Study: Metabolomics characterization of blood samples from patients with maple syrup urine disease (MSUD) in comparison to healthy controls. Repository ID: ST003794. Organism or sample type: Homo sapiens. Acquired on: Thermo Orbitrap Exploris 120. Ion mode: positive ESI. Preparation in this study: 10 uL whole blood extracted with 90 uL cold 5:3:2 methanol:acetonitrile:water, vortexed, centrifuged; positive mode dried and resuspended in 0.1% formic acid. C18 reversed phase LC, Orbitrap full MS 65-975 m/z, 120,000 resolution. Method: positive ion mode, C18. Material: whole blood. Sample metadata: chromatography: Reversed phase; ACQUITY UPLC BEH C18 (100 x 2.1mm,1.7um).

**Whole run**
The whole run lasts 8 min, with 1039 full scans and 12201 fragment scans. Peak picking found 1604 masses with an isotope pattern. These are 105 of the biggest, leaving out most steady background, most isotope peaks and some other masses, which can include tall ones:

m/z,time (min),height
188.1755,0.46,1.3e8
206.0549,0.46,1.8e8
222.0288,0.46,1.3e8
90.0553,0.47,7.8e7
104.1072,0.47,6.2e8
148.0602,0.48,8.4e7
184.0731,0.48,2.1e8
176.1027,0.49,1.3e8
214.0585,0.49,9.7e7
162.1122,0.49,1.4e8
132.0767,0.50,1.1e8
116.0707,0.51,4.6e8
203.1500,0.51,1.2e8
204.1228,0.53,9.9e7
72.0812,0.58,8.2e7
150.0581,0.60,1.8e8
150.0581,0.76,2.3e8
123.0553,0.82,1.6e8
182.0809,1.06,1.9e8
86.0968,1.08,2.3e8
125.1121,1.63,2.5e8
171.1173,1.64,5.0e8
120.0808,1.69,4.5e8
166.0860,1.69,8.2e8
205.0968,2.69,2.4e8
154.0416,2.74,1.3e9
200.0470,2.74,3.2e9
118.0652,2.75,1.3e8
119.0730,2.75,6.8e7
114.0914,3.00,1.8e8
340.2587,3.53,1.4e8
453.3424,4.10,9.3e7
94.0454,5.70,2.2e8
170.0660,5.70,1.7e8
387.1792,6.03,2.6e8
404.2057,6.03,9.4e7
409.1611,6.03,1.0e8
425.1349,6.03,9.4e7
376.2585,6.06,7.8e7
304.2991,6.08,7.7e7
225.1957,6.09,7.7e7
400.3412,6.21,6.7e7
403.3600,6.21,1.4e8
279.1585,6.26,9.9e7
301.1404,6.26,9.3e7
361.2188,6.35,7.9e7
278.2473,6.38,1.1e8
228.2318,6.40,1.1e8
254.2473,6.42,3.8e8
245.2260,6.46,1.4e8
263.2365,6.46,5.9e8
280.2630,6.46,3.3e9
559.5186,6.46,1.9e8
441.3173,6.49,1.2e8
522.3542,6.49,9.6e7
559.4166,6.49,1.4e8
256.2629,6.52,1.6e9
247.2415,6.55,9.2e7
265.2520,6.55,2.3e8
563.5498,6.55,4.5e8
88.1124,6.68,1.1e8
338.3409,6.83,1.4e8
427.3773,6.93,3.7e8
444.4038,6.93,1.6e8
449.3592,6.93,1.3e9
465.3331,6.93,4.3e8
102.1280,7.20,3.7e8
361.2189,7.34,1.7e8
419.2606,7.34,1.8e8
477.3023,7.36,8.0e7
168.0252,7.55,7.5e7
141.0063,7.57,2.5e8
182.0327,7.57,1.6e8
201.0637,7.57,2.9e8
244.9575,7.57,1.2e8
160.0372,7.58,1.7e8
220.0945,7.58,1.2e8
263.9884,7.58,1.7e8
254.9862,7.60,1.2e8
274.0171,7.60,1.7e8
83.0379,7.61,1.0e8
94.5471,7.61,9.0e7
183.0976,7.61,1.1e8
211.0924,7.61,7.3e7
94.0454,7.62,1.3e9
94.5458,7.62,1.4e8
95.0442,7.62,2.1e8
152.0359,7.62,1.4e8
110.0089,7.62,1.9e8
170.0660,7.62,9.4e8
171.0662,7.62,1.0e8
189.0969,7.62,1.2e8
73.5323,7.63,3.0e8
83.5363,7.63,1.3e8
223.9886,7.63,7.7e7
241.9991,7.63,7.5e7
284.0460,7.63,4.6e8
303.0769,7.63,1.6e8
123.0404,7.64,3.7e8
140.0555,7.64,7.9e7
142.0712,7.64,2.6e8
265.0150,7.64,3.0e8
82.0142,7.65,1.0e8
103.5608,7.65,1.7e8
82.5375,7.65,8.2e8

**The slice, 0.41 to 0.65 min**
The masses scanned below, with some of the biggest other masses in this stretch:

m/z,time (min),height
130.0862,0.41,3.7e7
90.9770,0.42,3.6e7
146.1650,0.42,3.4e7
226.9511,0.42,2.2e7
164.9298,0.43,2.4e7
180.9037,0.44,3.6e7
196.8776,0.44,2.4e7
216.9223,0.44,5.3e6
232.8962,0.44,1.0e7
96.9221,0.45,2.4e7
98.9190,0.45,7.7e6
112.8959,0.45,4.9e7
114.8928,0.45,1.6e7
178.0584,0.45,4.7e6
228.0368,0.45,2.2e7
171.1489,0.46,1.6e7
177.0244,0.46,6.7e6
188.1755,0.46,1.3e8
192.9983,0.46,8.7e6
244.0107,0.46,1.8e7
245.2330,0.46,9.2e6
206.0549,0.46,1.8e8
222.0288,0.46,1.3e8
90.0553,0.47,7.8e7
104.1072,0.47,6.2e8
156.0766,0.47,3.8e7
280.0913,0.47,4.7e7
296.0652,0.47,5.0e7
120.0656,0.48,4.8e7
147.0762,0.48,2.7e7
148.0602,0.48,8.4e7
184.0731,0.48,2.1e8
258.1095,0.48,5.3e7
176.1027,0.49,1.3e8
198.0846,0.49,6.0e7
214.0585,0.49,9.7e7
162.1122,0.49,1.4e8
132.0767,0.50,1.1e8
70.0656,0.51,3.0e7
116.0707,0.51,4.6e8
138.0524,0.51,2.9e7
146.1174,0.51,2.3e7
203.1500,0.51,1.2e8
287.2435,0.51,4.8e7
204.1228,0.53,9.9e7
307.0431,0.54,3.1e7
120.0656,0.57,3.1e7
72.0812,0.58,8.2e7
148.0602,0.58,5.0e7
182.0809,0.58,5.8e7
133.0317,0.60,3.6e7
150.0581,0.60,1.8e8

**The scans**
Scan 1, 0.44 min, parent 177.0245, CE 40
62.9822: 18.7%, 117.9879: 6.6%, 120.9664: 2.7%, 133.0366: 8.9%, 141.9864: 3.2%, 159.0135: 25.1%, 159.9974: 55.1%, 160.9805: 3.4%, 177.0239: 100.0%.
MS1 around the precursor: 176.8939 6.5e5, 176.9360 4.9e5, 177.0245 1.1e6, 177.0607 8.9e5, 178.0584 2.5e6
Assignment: Neutral losses: NH3 to 159.9974, H2O to 159.0135. No formula scored well. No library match. The spectrum may be mixed.

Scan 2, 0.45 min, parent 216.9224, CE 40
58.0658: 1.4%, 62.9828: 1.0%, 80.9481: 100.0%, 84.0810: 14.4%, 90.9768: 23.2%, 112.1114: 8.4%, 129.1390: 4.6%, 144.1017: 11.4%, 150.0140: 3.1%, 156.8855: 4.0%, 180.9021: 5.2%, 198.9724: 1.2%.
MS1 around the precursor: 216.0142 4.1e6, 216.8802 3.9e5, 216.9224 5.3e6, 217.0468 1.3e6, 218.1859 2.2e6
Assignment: Reads as salt cluster ion (C2O2ClF3Na3+).

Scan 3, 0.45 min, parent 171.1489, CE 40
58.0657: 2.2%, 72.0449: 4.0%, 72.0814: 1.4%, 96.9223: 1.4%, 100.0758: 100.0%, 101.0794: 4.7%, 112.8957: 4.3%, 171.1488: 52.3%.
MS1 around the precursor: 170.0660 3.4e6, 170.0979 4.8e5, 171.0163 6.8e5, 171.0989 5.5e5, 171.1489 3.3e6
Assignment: Likely formula C9H18N2O ([M+H]+, ion C9H19N2O+).
Annotated peaks:
- 171.1488: C9H19N2O+ precursor
- 100.0758: C5H10NO+ loss of C4H9N
- 72.0449: C3H6NO+ loss of C6H13N
Possible structures for C9H18N2O [M+H]+ (probability):
- N-(3-pyrrolidin-1-ylpropyl)acetamide, CC(=O)NCCCN1CCCC1 (in silico) (0.16)
- not listed (0.84)

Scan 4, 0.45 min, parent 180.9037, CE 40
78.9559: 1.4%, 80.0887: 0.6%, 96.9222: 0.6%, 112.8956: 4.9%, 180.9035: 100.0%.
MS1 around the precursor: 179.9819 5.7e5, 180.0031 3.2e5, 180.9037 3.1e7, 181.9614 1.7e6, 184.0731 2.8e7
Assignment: Likely inorganic or metal-containing ion.

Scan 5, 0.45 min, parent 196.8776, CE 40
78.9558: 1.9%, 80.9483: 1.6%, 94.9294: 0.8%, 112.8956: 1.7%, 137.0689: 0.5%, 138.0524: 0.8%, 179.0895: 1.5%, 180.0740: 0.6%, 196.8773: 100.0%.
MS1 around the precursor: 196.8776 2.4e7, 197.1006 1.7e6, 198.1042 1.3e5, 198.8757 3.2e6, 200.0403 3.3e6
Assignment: Likely inorganic or metal-containing ion.

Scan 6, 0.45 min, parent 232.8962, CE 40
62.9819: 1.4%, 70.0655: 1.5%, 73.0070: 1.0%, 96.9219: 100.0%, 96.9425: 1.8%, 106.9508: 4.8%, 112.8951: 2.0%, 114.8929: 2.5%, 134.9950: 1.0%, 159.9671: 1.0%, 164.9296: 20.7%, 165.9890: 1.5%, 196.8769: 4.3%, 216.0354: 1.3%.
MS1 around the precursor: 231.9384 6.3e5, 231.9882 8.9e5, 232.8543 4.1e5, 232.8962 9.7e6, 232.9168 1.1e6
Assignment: Likely inorganic or metal-containing ion.

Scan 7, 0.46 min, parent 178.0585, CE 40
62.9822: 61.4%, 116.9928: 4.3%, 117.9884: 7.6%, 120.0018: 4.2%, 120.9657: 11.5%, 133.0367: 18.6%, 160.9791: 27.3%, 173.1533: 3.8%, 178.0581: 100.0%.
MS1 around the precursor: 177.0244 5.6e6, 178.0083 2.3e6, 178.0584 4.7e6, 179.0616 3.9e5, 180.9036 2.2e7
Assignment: Composition C6H9N3NaO2+; not identified further.

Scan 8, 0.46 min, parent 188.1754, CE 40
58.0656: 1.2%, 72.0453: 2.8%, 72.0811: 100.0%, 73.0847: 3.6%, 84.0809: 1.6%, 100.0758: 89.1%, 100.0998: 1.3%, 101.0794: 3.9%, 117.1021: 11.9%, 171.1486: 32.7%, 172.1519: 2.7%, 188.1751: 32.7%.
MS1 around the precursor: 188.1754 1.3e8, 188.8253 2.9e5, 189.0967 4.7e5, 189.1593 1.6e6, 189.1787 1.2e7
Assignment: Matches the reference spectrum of N1-Acetylspermidine. Formula C9H21N3O, ion [M+H]+, structure CC(=O)NCCCNCCCCN. Belongs to Organic acids and derivatives > Carboximidic acids and derivatives.
Annotated peaks:
- 188.1751: C9H22N3O+ precursor
- 171.1486: C9H19N2O+ loss of NH3
- 117.1021: C5H13N2O+ (piece *NCCCNC(C)=O)
- 100.0758: C5H10NO+ (piece *CCCNC(C)=O)
- 84.0809: C5H10N+
- 72.0811: C4H10N+ (piece *CCCCN)
- 72.0453: C3H6NO+
- 58.0656: C3H8N+

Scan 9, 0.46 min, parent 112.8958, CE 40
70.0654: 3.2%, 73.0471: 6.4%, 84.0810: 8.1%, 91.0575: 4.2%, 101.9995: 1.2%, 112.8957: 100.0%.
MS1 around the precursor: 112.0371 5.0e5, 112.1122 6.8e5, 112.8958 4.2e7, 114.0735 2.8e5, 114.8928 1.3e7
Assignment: No formula scored well. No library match.

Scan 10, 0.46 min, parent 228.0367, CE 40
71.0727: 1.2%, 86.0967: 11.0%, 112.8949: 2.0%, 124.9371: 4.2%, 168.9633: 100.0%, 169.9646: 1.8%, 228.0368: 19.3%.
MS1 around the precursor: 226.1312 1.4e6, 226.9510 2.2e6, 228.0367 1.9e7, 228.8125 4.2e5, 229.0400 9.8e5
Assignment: Likely inorganic or metal-containing ion.

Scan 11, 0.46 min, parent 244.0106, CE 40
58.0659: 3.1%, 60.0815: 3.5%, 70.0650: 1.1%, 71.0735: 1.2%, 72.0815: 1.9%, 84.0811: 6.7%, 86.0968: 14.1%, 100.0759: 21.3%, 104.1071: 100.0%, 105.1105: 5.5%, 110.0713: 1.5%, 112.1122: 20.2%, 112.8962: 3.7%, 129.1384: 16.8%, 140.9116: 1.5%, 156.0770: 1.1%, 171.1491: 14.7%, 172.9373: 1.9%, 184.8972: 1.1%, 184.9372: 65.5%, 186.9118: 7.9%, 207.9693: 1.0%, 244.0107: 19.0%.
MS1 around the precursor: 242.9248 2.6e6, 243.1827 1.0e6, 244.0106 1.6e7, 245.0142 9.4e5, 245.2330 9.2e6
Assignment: Composition C5H13KNNaO4P+; not identified further. This ion alone may not settle the call. Some main peaks are unassigned, so the spectrum may be mixed.

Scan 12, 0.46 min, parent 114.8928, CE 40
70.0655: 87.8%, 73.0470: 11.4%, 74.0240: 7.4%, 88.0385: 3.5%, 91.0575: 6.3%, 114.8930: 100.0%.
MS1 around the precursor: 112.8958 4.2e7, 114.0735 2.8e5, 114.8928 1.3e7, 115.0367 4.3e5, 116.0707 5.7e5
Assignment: No formula scored well. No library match.

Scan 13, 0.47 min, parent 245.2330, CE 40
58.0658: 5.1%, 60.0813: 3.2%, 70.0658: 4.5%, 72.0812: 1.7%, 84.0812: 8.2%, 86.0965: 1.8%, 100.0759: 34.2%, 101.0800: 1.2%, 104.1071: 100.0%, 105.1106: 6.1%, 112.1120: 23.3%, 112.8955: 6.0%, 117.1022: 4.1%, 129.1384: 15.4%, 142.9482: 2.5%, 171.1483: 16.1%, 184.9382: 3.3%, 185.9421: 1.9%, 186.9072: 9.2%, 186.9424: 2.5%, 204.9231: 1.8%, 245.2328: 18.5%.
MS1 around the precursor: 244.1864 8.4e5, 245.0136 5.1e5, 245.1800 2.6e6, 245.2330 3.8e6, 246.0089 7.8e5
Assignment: N1-acetylspermine, CC(=O)NCCCNCCCCNCCCN; C12H28N4O, [M+H]+. No standard was run. Class: Carboxylic acids and derivatives.
Annotated peaks:
- 245.2328: C12H29N4O+ precursor
- 171.1483: C9H19N2O+ (piece *CCCCNCCCNC(C)=O)
- 129.1384: C7H17N2+ (piece *CCCCNCCCN)
- 117.1022: C5H13N2O+ (piece *NCCCNC(C)=O)
- 112.1120: C7H14N+
- 104.1071: C5H14NO+
- 100.0759: C5H10NO+ (piece *CCCNC(C)=O)
- 84.0812: C5H10N+
- 70.0658: C4H8N+
- 58.0658: C3H8N+
Possible structures for C12H28N4O [M+H]+ (probability):
- N1-acetylspermine, CC(=O)NCCCNCCCCNCCCN (0.93)
- CC(=O)NCCCCNCCCNCCCN (0.04)
- not listed (0.03)

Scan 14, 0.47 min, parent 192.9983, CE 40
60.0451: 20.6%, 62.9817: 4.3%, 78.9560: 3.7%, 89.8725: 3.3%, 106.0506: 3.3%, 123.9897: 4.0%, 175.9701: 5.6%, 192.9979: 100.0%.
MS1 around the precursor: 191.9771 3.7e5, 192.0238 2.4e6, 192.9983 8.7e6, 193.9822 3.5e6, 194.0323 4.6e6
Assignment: Tentative composition C4H7KN2NaO3+. This ion alone may not settle the call.
Annotated peaks:
- 192.9979: C4H7KN2NaO3+ precursor
- 60.0451: C2H6NO+

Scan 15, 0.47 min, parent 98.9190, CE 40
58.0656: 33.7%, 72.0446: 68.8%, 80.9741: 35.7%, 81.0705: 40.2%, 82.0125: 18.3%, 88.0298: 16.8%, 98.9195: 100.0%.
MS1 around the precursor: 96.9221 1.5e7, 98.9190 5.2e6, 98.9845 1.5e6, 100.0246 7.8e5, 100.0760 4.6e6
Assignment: No formula scored well. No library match.

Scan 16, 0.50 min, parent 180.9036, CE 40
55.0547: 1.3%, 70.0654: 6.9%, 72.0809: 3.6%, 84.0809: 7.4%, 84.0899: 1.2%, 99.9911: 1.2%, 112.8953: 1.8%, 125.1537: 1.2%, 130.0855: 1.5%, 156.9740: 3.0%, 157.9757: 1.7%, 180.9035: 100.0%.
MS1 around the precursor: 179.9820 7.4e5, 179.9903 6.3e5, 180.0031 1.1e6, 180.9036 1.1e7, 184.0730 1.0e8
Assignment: Likely inorganic or metal-containing ion. This scan alone may not settle the call.

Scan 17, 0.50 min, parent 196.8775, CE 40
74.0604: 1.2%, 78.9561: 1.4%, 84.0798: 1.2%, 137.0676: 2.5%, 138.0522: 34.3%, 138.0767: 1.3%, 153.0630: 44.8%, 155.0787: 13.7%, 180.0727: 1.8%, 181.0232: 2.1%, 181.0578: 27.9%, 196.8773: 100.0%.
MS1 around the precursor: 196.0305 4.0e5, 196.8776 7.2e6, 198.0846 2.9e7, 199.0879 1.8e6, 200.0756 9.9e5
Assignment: Likely inorganic or metal-containing ion. This scan alone may not settle the call.

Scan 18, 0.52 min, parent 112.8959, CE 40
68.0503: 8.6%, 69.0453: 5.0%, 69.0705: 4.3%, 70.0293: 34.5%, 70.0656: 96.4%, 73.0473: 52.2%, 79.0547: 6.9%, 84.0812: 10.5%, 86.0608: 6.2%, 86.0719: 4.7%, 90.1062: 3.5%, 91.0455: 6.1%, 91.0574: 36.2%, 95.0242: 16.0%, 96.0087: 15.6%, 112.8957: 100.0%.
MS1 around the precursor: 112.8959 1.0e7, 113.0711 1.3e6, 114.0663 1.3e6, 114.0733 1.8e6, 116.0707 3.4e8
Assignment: No formula scored well. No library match.

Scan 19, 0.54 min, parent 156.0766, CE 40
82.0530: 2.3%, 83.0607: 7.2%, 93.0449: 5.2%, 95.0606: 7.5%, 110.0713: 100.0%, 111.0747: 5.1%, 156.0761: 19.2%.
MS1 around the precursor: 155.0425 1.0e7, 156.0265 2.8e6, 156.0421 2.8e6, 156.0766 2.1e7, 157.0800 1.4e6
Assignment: histidine, C6H9N3O2, [M+H]+, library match (level 2). SMILES NC(Cc1cnc[nH]1)C(=O)O. (Organic acids and derivatives / Carboxylic acids and derivatives).
Annotated peaks:
- 156.0761: C6H10N3O2+ precursor
- 110.0713: C5H8N3+ histidine immonium
- 95.0606: C5H7N2+ loss of CH3NO2
- 93.0449: C5H5N2+ loss of CH5NO2
- 83.0607: C4H7N2+ (piece *Cc1cnc[nH]1)

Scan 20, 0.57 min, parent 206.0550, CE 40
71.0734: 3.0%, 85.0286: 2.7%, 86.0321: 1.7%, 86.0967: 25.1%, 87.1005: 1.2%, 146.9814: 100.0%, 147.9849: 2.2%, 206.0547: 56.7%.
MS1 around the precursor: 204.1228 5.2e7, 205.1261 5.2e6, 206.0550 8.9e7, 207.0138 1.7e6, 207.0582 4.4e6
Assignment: Likely Phosphocholine, C[N+](C)(C)CCOP(=O)([O-])O (C5H14NO4P, [M+Na]+). Class: Organic phosphoric acids and derivatives.
Annotated peaks:
- 206.0547: C5H14NNaO4P+ precursor
- 146.9814: C2H5NaO4P+ loss of C3H9N
- 86.0967: C5H12N+
Possible structures for C5H14NO4P [M+Na]+ (probability):
- Phosphocholine, C[N+](C)(C)CCOP(=O)([O-])O (0.90)
- not listed (0.10)

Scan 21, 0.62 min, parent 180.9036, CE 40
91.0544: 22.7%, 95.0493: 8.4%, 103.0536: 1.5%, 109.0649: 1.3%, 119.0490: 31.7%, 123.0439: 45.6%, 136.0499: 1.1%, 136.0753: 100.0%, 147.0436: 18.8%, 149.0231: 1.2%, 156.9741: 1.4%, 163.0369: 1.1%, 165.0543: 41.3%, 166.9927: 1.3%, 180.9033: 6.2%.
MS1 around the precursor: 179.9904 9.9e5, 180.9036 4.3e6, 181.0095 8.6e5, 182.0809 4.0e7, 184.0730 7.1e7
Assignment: Likely inorganic or metal-containing ion. This scan alone may not settle the call.

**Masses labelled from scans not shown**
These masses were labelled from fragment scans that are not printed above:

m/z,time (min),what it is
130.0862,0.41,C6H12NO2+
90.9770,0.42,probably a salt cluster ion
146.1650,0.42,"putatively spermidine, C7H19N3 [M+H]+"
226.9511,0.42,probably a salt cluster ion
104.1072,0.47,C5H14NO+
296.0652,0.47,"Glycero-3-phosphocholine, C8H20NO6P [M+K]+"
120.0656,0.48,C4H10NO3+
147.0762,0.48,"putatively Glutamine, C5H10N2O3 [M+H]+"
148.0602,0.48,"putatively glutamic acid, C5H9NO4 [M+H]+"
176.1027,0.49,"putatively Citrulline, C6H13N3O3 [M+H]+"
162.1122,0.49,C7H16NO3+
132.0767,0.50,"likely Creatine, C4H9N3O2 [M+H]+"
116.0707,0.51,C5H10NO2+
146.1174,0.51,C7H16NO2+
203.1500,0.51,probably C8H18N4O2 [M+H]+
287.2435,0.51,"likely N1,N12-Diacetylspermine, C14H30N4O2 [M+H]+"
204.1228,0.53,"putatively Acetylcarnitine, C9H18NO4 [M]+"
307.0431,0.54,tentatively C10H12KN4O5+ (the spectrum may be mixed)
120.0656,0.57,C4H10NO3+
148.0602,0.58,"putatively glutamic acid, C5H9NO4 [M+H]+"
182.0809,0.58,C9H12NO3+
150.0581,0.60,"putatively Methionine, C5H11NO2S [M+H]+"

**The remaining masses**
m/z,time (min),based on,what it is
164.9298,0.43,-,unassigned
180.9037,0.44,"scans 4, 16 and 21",probably an inorganic or metal-containing ion
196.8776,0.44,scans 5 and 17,probably an inorganic or metal-containing ion
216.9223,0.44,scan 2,probably a salt cluster ion
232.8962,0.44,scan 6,probably an inorganic or metal-containing ion
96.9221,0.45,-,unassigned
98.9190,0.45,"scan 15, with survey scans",probably an isotope peak of 96.9221
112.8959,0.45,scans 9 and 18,unassigned
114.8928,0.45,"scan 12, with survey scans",probably an isotope peak of 112.8959
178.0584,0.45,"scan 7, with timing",probably [M+Na]+ of the molecule that gives 156.0766 (putatively histidine)
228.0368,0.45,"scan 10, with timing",probably [M+2Na-H]+ of the molecule that gives 206.0549 (likely Phosphocholine)
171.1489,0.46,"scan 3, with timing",probably [M+H-NH3]+ of the molecule that gives 188.1755 (putatively N1-Acetylspermidine)
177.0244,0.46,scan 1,unassigned
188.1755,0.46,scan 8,"putatively N1-Acetylspermidine, C9H21N3O [M+H]+"
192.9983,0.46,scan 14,tentatively C4H7KN2NaO3+
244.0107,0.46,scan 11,probably C5H13KNNaO4P+ (the spectrum may be mixed)
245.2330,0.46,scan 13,"N1-acetylspermine, C12H28N4O [M+H]+"
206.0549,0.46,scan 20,"likely Phosphocholine, C5H14NO4P [M+Na]+"
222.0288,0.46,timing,probably [M+K]+ of the molecule that gives 206.0549 (likely Phosphocholine)
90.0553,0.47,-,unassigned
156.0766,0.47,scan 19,"putatively histidine, C6H9N3O2 [M+H]+"
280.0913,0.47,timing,probably [M+Na]+ of the molecule that gives 296.0652 (Glycero-3-phosphocholine)
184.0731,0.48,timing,probably [M+H]+ of the molecule that gives 206.0549 (likely Phosphocholine)
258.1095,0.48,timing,probably [M+H]+ of the molecule that gives 296.0652 (Glycero-3-phosphocholine)
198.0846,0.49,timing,probably [M+Na]+ of the molecule that gives 176.1027 (putatively Citrulline)
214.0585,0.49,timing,probably [M+K]+ of the molecule that gives 176.1027 (putatively Citrulline)
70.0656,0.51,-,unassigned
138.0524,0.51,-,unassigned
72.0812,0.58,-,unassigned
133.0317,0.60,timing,probably [M+H-NH3]+ of the molecule that gives 150.0581 (putatively Methionine)

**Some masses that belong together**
- At 0.46 min, 2 masses probably come from one molecule, putatively N1-Acetylspermidine (C9H21N3O): 188.1755 [M+H]+ and 171.1489 [M+H-NH3]+.
- At 0.46 min, 4 masses probably come from one molecule, likely Phosphocholine (C5H14NO4P): 206.0549 [M+Na]+, 184.0731 [M+H]+, 222.0288 [M+K]+ and 228.0368 [M+2Na-H]+.
- At 0.47 min, 2 masses probably come from one molecule, putatively histidine (C6H9N3O2): 156.0766 [M+H]+ and 178.0584 [M+Na]+.
- At 0.47 min, 3 masses probably come from one molecule, Glycero-3-phosphocholine (C8H20NO6P): 296.0652 [M+K]+, 258.1095 [M+H]+ and 280.0913 [M+Na]+.
- At 0.49 min, 3 masses probably come from one molecule, putatively Citrulline (C6H13N3O3): 176.1027 [M+H]+, 198.0846 [M+Na]+ and 214.0585 [M+K]+.
- At 0.60 min, 2 masses probably come from one molecule, putatively Methionine (C5H11NO2S): 150.0581 [M+H]+ and 133.0317 [M+H-NH3]+.